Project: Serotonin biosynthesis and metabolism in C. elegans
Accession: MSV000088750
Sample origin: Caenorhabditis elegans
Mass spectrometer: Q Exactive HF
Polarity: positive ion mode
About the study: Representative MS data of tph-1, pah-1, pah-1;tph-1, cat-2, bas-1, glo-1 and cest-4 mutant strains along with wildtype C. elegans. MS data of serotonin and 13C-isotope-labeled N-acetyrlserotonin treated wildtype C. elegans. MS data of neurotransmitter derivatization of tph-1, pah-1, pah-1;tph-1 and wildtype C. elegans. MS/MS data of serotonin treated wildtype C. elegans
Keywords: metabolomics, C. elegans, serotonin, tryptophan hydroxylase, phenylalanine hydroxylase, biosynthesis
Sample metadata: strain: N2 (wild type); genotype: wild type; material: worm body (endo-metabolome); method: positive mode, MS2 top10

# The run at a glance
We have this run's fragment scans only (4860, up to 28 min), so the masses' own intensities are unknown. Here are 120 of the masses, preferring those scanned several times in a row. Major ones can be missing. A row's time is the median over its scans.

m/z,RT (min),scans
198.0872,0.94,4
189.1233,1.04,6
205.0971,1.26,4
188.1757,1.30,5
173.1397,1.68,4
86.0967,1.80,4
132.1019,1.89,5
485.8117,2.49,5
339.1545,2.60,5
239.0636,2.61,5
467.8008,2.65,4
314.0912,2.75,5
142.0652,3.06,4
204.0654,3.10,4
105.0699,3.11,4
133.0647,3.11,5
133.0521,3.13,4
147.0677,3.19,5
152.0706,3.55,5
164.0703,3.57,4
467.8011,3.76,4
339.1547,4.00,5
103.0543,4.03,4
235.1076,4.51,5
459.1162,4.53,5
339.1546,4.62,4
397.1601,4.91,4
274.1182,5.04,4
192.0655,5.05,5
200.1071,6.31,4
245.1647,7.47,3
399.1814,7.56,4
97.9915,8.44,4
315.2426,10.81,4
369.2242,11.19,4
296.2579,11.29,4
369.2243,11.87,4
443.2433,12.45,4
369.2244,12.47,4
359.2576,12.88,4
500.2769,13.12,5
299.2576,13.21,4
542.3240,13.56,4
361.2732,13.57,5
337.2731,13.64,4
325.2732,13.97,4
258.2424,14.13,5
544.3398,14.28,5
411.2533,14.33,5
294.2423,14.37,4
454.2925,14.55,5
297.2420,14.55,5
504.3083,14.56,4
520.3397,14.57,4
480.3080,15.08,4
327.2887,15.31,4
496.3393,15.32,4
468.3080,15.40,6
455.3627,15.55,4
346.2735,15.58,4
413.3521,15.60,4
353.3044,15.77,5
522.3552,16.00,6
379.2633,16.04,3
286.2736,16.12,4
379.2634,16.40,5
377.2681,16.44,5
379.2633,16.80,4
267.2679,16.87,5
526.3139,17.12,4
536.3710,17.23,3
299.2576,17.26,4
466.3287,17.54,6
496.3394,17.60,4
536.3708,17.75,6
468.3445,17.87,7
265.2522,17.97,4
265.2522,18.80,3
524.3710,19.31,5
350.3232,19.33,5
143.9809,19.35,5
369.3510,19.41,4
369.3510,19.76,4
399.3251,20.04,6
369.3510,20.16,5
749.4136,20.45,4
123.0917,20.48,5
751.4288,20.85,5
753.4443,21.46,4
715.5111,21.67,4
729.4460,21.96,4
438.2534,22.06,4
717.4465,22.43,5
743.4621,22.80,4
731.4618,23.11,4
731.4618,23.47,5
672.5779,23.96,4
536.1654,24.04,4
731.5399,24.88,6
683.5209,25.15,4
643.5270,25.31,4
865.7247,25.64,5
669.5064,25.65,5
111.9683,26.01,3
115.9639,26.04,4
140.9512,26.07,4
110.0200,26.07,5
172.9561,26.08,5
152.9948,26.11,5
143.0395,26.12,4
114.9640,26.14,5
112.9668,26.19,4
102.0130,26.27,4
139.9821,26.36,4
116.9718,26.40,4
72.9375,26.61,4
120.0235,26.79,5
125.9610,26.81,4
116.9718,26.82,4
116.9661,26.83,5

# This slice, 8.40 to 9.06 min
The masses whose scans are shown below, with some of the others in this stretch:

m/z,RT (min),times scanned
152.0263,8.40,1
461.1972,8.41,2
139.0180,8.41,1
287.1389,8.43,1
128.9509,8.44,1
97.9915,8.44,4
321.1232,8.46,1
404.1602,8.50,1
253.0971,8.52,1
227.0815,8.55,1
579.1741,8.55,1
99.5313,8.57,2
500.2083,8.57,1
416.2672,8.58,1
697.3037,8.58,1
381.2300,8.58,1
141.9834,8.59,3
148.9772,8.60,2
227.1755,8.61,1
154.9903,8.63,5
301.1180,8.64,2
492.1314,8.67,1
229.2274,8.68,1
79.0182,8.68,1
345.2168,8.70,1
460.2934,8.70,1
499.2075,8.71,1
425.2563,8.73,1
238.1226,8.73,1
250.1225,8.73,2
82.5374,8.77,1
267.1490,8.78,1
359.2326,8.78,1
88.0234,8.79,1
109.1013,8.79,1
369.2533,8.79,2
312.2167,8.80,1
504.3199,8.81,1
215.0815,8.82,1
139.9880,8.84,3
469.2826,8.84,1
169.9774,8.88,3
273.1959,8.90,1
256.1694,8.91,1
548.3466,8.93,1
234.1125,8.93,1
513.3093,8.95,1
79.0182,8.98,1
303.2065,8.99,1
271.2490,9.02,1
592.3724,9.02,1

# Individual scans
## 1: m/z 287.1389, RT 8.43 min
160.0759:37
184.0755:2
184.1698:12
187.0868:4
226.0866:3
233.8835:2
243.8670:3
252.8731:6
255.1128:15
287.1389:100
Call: Likely formula C16H18N2O3 ([M+H]+, ion C16H19N2O3+).
Peak formulas, by exact mass:
- 287.1389 precursor
- 255.1128 C15H15N2O2+ (CH4O lost)
- 226.0866 C14H12NO2+ (C2H7NO lost)
- 187.0868 C11H11N2O+
- 184.0755 C12H10NO+
- 160.0759 C10H10NO+

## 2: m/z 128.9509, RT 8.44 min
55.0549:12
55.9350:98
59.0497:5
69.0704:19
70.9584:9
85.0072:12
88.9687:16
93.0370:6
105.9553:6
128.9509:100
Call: Likely inorganic or metal-containing ion.

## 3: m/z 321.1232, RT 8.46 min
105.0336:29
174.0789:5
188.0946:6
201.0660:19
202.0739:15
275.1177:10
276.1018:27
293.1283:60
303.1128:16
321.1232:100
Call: The ion is C19H17N2O3+.
Peak formulas, by exact mass:
- 321.1232 precursor
- 303.1128 C19H15N2O2+ (H2O lost)
- 293.1283 C18H17N2O2+ (CO lost)
- 276.1018 C18H14NO2+ (CH3NO lost)
- 275.1177 C18H15N2O+ (CH2O2 lost)
- 202.0739 C11H10N2O2+•
- 201.0660 C11H9N2O2+
- 105.0336 C7H5O+

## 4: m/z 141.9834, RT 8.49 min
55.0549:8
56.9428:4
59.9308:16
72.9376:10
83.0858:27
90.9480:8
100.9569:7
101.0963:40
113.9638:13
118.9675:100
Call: Likely inorganic or metal-containing ion.

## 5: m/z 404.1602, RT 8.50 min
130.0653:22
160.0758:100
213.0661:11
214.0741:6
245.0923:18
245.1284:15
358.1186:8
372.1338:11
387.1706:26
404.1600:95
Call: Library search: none. Candidate ion formulas, none certain: C23H22N3O4+ 0.75. The first would be C23H21N3O4 as [M+H]+. If C23H22N3O4+: fragment formulas: 372.1338 C22H18N3O3+, 358.1186 C21H16N3O3+, 245.1284 C14H17N2O2+, 245.0923 C13H13N2O3+, 213.0661 C12H9N2O2+, 160.0758 C10H10NO+, 130.0653 C9H8N+. Precursor loses CH4O to 372.1338.

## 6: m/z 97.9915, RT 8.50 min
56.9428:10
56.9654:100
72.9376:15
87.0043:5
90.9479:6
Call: Likely inorganic or metal-containing ion.

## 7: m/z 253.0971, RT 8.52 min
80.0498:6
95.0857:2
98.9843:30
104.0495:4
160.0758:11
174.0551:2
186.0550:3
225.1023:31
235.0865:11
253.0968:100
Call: Best ion formula, uncertain: C15H13N2O2+.
Peak formulas, by exact mass:
- 253.0968 precursor
- 235.0865 C15H11N2O+ (H2O lost)
- 225.1023 C14H13N2O+ (CO lost)
- 186.0550 C11H8NO2+ (C4H5N lost)
- 174.0551 C10H8NO2+ (C5H5N lost)
- 160.0758 C10H10NO+ (C5H3NO lost)
- 104.0495 C7H6N+
- 80.0498 C5H6N+

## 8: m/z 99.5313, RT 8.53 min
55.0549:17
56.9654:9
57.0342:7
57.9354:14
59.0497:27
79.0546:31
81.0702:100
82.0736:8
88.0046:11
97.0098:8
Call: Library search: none. No formula scored well.

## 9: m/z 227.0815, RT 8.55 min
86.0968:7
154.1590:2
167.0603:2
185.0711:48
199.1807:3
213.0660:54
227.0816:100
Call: [M+H]+ of C13H10N2O2; best candidate, uncertain: methyl 9H-pyrido[3,4-b]indole-3-carboxylate, COC(=O)c1cc2c(cn1)[nH]c1ccccc12.
Possible structures for C13H10N2O2 [M+H]+ (probability):
- methyl 9H-pyrido[3,4-b]indole-3-carboxylate, COC(=O)c1cc2c(cn1)[nH]c1ccccc12, p=0.62
- COC(=O)c1nccc2c1[nH]c1ccccc12, p=0.12
- something else, p=0.26
Peak formulas, by exact mass:
- 227.0816 precursor
- 213.0660 C12H9N2O2+ (CH2 lost)
- 185.0711 C11H9N2O+ (C2H2O lost)

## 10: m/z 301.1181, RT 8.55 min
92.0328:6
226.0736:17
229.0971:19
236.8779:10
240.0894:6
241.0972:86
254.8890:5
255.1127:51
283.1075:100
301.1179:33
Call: Likely formula C16H16N2O4 ([M+H]+, ion C16H17N2O4+).
Possible structures for C16H16N2O4 [M+H]+ (probability):
- C=CC1=C(C)C(=CC2=NC(=O)C(CCC(=O)O)=C2C)NC1=O, p=0.16
- something else, p=0.84
Peak formulas, by exact mass:
- 301.1179 precursor
- 283.1075 C16H15N2O3+ (H2O lost)
- 255.1127 C15H15N2O2+ (CH2O2 lost)
- 241.0972 C14H13N2O2+ (C2H4O2 lost)
- 229.0971 C13H13N2O2+ (C3H4O2 lost)
- 226.0736 C13H10N2O2+•

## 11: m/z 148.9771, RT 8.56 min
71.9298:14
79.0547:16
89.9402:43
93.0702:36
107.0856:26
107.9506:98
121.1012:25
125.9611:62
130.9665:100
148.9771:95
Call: Likely iron adduct ion: FeC2H7NO3+.

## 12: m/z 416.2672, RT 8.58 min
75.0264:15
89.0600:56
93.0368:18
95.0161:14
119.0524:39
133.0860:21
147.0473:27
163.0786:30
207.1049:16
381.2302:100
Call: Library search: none. No formula scored well. Precursor loses H2O + NH3 to 381.2302. By mass alone: 133.0860 C6H13O3+, 89.0600 C4H9O2+.

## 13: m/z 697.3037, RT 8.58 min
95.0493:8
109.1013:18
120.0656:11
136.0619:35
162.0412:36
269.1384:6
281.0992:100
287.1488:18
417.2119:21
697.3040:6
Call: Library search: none. No formula scored well. By mass alone: 162.0412 C6H4N5O+, 136.0619 C5H6N5+, 120.0656 C4H10NO3+, 109.1013 C8H13+, 95.0493 C6H7O+.

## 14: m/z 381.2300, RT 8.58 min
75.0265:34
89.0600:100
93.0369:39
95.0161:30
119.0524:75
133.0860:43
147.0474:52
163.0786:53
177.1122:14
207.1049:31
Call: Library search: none. Candidate ion formulas, none certain: C18H37O6S+ 0.86. The first would be C18H36O6S as [M+H]+. If C18H37O6S+: fragments: 207.1049 C9H19O3S+, 177.1122 C8H17O4+, 163.0786 C7H15O2S+, 147.0474 C6H11O2S+, 133.0860 C6H13O3+, 119.0524 C5H11OS+, 95.0161 C2H7O2S+, 93.0369 C3H9OS+, 89.0600 C4H9O2+, 75.0265 C3H7S+.

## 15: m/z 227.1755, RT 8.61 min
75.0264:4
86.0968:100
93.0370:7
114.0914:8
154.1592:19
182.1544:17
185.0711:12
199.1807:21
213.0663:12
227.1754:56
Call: Likely formula C12H22N2O2 ([M+H]+, ion C12H23N2O2+). Likely class: Carboxylic acids and derivatives.
Possible structures for C12H22N2O2 [M+H]+ (probability):
- Cyclo(L-leucyl-leucyl), CC(C)CC1NC(=O)C(CC(C)C)NC1=O, p=0.51
- Cyclo-(Leu-Ile), CCC(C)C1N=C(O)C(CC(C)C)N=C1O, p=0.04
- something else, p=0.45
Peak formulas, by exact mass:
- 227.1754 precursor
- 199.1807 C11H23N2O+ (CO lost)
- 182.1544 C11H20NO+ (CH3NO lost)
- 154.1592 C10H20N+ (C2H3NO2 lost)
- 114.0914 C6H12NO+
- 86.0968 C5H12N+

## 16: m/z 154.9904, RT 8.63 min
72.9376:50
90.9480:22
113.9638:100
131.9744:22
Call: Likely inorganic or metal-containing ion.

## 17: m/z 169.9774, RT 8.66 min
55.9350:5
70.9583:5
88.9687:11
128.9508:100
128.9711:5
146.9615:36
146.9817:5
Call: Likely inorganic or metal-containing ion.

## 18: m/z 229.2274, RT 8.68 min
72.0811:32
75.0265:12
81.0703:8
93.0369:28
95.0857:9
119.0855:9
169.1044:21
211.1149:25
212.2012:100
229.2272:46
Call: Likely formula C13H28N2O ([M+H]+, ion C13H29N2O+).
Peak formulas, by exact mass:
- 229.2272 precursor
- 212.2012 C13H26NO+ (NH3 lost)
- 119.0855 C9H11+
- 95.0857 C7H11+
- 81.0703 C6H9+
- 72.0811 C4H10N+

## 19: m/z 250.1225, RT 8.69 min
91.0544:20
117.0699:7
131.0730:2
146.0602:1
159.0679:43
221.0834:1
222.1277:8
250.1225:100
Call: The ion is C17H16NO+.
Peak formulas, by exact mass:
- 250.1225 precursor
- 222.1277 C16H16N+ (CO lost)
- 159.0679 C10H9NO+•
- 117.0699 C9H9+
- 91.0544 C7H7+

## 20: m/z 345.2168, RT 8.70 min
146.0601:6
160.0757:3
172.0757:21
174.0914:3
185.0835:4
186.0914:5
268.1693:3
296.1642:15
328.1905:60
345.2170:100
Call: The ion is C20H29N2O3+.
Peak formulas, by exact mass:
- 345.2170 precursor
- 328.1905 C20H26NO3+ (NH3 lost)
- 296.1642 C19H22NO2+
- 268.1693 C18H22NO+ (C2H7NO2 lost)
- 186.0914 C12H12NO+
- 174.0914 C11H12NO+
- 172.0757 C11H10NO+
- 160.0757 C10H10NO+
- 146.0601 C9H8NO+

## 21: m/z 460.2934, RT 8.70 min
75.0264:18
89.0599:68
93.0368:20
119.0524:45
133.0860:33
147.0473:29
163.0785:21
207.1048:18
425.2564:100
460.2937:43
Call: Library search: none. No formula scored well. Precursor loses H2O + NH3 to 425.2564. By mass alone: 133.0860 C6H13O3+, 89.0599 C4H9O2+.

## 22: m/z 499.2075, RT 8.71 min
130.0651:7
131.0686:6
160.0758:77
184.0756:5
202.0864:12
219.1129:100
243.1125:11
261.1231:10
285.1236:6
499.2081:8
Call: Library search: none. Candidate ion formulas, none certain: C26H31N2O8+ 0.50. By mass alone: 130.0651 C9H8N+.

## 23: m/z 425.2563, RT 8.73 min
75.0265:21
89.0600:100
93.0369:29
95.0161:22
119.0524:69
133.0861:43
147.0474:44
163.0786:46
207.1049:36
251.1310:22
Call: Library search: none. Candidate ion formulas, none certain: C20H41O7S+ 0.83. The first would be C20H40O7S as [M+H]+. If C20H41O7S+: assigned product ions: 251.1310 C11H23O4S+, 207.1049 C9H19O3S+, 163.0786 C7H15O2S+, 147.0474 C6H11O2S+, 133.0861 C6H13O3+, 119.0524 C5H11OS+, 95.0161 C2H7O2S+, 93.0369 C3H9OS+, 89.0600 C4H9O2+, 75.0265 C3H7S+.

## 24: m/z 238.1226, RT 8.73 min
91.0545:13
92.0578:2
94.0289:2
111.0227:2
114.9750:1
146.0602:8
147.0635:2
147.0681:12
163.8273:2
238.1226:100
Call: The ion is C16H16NO+.
Peak formulas, by exact mass:
- 238.1226 precursor
- 147.0681 C9H9NO+•
- 146.0602 C9H8NO+ (C7H8 lost)
- 94.0289 C5H4NO+
- 91.0545 C7H7+

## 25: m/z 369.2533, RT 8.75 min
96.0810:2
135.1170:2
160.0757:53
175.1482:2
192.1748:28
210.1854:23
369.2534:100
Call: The ion is C23H33N2O2+.
Peak formulas, by exact mass:
- 369.2534 precursor
- 210.1854 C13H24NO+
- 192.1748 C13H22N+
- 175.1482 C13H19+
- 160.0757 C10H10NO+
- 135.1170 C10H15+

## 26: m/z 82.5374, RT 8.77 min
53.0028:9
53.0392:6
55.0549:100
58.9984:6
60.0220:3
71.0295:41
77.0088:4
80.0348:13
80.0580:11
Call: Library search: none. No formula scored well.

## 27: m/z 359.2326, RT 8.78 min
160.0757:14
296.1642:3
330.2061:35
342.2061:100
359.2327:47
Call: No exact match. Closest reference: Piperine, O=C(C=CC=Cc1ccc2c(c1)OCO2)N1CCCCC1 ([M+NH4]+ 303.1703), shifted by +56.0626 (+C4H8). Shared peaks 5, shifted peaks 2. Likely C21H27NO3, observed as [M+NH4]+. The link is tentative.
Peak formulas, by exact mass:
- 359.2327 precursor
- 342.2061 C21H28NO3+ (NH3 lost)
- 330.2061 C20H28NO3+ (CH3N lost)
- 160.0757 C10H10NO+

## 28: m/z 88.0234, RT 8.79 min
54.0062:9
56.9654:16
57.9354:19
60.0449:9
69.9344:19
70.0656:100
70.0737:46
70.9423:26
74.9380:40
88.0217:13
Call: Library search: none. No formula scored well.

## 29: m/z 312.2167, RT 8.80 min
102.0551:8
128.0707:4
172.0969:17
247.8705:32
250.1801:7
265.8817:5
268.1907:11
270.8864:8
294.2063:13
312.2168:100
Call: Best ion formula, uncertain: C17H30NO4+.
Peak formulas, by exact mass:
- 312.2168 precursor
- 294.2063 C17H28NO3+ (H2O lost)
- 268.1907 C15H26NO3+ (C2H4O lost)
- 250.1801 C15H24NO2+ (C2H6O2 lost)
- 172.0969 C8H14NO3+
- 128.0707 C6H10NO2+
- 102.0551 C4H8NO2+

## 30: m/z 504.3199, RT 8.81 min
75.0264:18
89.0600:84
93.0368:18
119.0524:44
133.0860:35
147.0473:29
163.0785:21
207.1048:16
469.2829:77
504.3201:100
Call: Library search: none. No formula scored well. Precursor loses H2O + NH3 to 469.2829. By mass alone: 133.0860 C6H13O3+, 89.0600 C4H9O2+.

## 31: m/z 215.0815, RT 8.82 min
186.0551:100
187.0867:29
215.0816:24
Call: Likely formula C12H10N2O2 ([M+H]+, ion C12H11N2O2+).
Peak formulas, by exact mass:
- 215.0816 precursor
- 187.0867 C11H11N2O+ (CO lost)
- 186.0551 C11H8NO2+ (CH3N lost)

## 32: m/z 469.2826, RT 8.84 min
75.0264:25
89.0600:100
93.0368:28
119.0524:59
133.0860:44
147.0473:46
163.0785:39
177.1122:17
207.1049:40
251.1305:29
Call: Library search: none. Candidate ion formulas, none certain: C22H45O8S+ 0.13. By mass alone: 133.0860 C6H13O3+, 89.0600 C4H9O2+.

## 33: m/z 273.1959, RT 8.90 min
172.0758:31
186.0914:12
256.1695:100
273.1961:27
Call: Likely formula C17H24N2O ([M+H]+, ion C17H25N2O+).
Possible structures for C17H24N2O [M+H]+ (probability):
- 1-hexyl-2,3,4,9-tetrahydro-1H-pyrido[3,4-b]indol-6-ol, CCCCCCC1NCCc2c1[nH]c1ccc(O)cc21, p=0.39
- CCCCCC1NCCc2c1[nH]c1ccc(OC)cc21, p=0.03
- something else, p=0.58
Peak formulas, by exact mass:
- 273.1961 precursor
- 256.1695 C17H22NO+ (NH3 lost)
- 186.0914 C12H12NO+ (C5H13N lost)
- 172.0758 C11H10NO+

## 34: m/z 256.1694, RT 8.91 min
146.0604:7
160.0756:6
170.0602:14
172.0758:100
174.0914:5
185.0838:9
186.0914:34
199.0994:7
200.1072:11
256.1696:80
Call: Comes out with scan 33, and together they fit one molecule, C17H24N2O, as [M+H]+ there and [M+H-NH3]+ here. The ion is then C17H22NO+.
Peak formulas, by exact mass:
- 256.1696 precursor
- 200.1072 C13H14NO+ (C4H8 lost)
- 186.0914 C12H12NO+ (C5H10 lost)
- 174.0914 C11H12NO+ (C6H10 lost)
- 172.0758 C11H10NO+ (C6H12 lost)
- 170.0602 C11H8NO+ (C6H14 lost)
- 160.0756 C10H10NO+ (C7H12 lost)
- 146.0604 C9H8NO+

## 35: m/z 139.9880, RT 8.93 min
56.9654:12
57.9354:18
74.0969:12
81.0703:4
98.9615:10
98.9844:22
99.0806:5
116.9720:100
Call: Likely inorganic or metal-containing ion.

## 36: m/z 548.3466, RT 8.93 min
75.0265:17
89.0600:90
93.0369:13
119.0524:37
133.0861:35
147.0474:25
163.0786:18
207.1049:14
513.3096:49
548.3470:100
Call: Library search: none. No formula scored well. Precursor loses H2O + NH3 to 513.3096. By mass alone: 133.0861 C6H13O3+, 89.0600 C4H9O2+.

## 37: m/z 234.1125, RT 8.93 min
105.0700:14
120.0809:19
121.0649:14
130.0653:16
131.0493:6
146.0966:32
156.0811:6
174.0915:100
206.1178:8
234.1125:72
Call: The ion is C13H16NO3+.
Peak formulas, by exact mass:
- 234.1125 precursor
- 206.1178 C12H16NO2+ (CO lost)
- 174.0915 C11H12NO+ (C2H4O2 lost)
- 156.0811 C11H10N+ (C2H6O3 lost)
- 146.0966 C10H12N+ (C3H4O3 lost)
- 131.0493 C9H7O+
- 130.0653 C9H8N+
- 121.0649 C8H9O+
- 120.0809 C8H10N+
- 105.0700 C8H9+

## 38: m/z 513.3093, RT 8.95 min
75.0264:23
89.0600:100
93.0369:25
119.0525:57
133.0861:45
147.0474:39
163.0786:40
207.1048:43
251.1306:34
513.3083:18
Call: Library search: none. Candidate ion formulas, none certain: C24H49O9S+ 0.27. By mass alone: 133.0861 C6H13O3+, 89.0600 C4H9O2+.

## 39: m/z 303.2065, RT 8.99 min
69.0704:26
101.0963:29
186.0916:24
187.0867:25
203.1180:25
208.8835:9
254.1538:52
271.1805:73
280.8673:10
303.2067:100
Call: Best ion formula, uncertain: C18H27N2O2+.
Peak formulas, by exact mass:
- 303.2067 precursor
- 271.1805 C17H23N2O+ (CH4O lost)
- 254.1538 C17H20NO+
- 203.1180 C12H15N2O+
- 187.0867 C11H11N2O+
- 186.0916 C12H12NO+
- 101.0963 C6H13O+
- 69.0704 C5H9+

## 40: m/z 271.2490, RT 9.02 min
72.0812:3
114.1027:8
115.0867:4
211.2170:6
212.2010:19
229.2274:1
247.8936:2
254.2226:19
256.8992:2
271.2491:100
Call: Likely formula C14H30N4O ([M+H]+, ion C14H31N4O+).
Peak formulas, by exact mass:
- 271.2491 precursor
- 254.2226 C14H28N3O+ (NH3 lost)
- 229.2274 C13H29N2O+ (CH2N2 lost)
- 212.2010 C13H26NO+ (CH5N3 lost)
- 211.2170 C13H27N2+ (CH4N2O lost)
- 115.0867 C5H11N2O+
- 114.1027 C5H12N3+
- 72.0812 C4H10N+

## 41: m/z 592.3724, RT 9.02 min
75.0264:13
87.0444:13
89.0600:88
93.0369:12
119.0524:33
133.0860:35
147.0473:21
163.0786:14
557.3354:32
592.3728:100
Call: Best ion formula, uncertain: C30H50N5O7+. The call may need more than this one scan.
Peak formulas, by exact mass:
- 592.3728 precursor
- 557.3354 C30H45N4O6+ (H2O + NH3 lost)
- 87.0444 C4H7O2+

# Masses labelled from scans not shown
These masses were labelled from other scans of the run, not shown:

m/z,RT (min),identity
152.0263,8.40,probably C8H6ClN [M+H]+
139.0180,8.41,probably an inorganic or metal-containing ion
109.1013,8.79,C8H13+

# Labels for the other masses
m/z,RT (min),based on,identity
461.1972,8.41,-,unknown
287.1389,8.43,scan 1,probably C16H18N2O3 [M+H]+
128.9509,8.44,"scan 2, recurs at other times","probably an inorganic or metal-containing ion (perhaps background, or a peak's tail)"
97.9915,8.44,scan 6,probably an inorganic or metal-containing ion
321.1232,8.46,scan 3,C19H17N2O3+
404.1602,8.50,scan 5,unknown
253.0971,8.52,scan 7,tentatively C15H13N2O2+
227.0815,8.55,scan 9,"tentatively methyl 9H-pyrido[3,4-b]indole-3-carboxylate, C13H10N2O2 [M+H]+"
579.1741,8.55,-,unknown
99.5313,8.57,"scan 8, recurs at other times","unknown (perhaps background, or a peak's tail)"
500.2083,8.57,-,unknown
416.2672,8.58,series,"likely an ethoxylated polymer, in a series 44.026 Da apart in neutral mass"
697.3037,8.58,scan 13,unknown
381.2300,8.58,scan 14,unknown
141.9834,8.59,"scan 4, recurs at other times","probably an inorganic or metal-containing ion (perhaps background, or a peak's tail)"
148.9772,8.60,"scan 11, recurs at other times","probably an iron adduct ion (perhaps background, or a peak's tail)"
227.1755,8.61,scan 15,probably C12H22N2O2 [M+H]+
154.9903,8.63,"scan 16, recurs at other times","probably an inorganic or metal-containing ion (perhaps background, or a peak's tail)"
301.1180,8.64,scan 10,probably C16H16N2O4 [M+H]+
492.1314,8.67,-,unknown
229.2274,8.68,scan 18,probably C13H28N2O [M+H]+
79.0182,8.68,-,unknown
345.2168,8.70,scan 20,C20H29N2O3+
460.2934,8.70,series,"likely an ethoxylated polymer, in a series 44.026 Da apart in neutral mass"
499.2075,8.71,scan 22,unknown
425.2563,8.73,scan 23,unknown
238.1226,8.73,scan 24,C16H16NO+
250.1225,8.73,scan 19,C17H16NO+
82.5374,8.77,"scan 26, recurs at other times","unknown (perhaps background, or a peak's tail)"
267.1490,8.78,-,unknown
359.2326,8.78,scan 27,probably C21H27NO3 [M+NH4]+
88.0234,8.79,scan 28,unknown
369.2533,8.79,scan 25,C23H33N2O2+
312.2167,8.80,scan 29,tentatively C17H30NO4+
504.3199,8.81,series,"likely an ethoxylated polymer, in a series 44.026 Da apart in neutral mass"
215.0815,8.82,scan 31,probably C12H10N2O2 [M+H]+
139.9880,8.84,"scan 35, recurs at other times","probably an inorganic or metal-containing ion (perhaps background, or a peak's tail)"
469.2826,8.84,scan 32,unknown
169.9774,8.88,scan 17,probably an inorganic or metal-containing ion
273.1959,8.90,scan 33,probably C17H24N2O [M+H]+
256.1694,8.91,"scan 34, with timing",probably [M+H-NH3]+ of the molecule that gives 273.1959 (C17H24N2O)
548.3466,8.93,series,"likely an ethoxylated polymer, in a series 44.026 Da apart in neutral mass"
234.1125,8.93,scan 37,C13H16NO3+
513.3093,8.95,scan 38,unknown
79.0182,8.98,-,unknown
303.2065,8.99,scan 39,tentatively C18H27N2O2+
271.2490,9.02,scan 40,probably C14H30N4O [M+H]+
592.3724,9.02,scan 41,tentatively C30H50N5O7+

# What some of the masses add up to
- At 8.90 min, 2 masses probably come from one molecule, C17H24N2O: 273.1959 [M+H]+ and 256.1694 [M+H-NH3]+.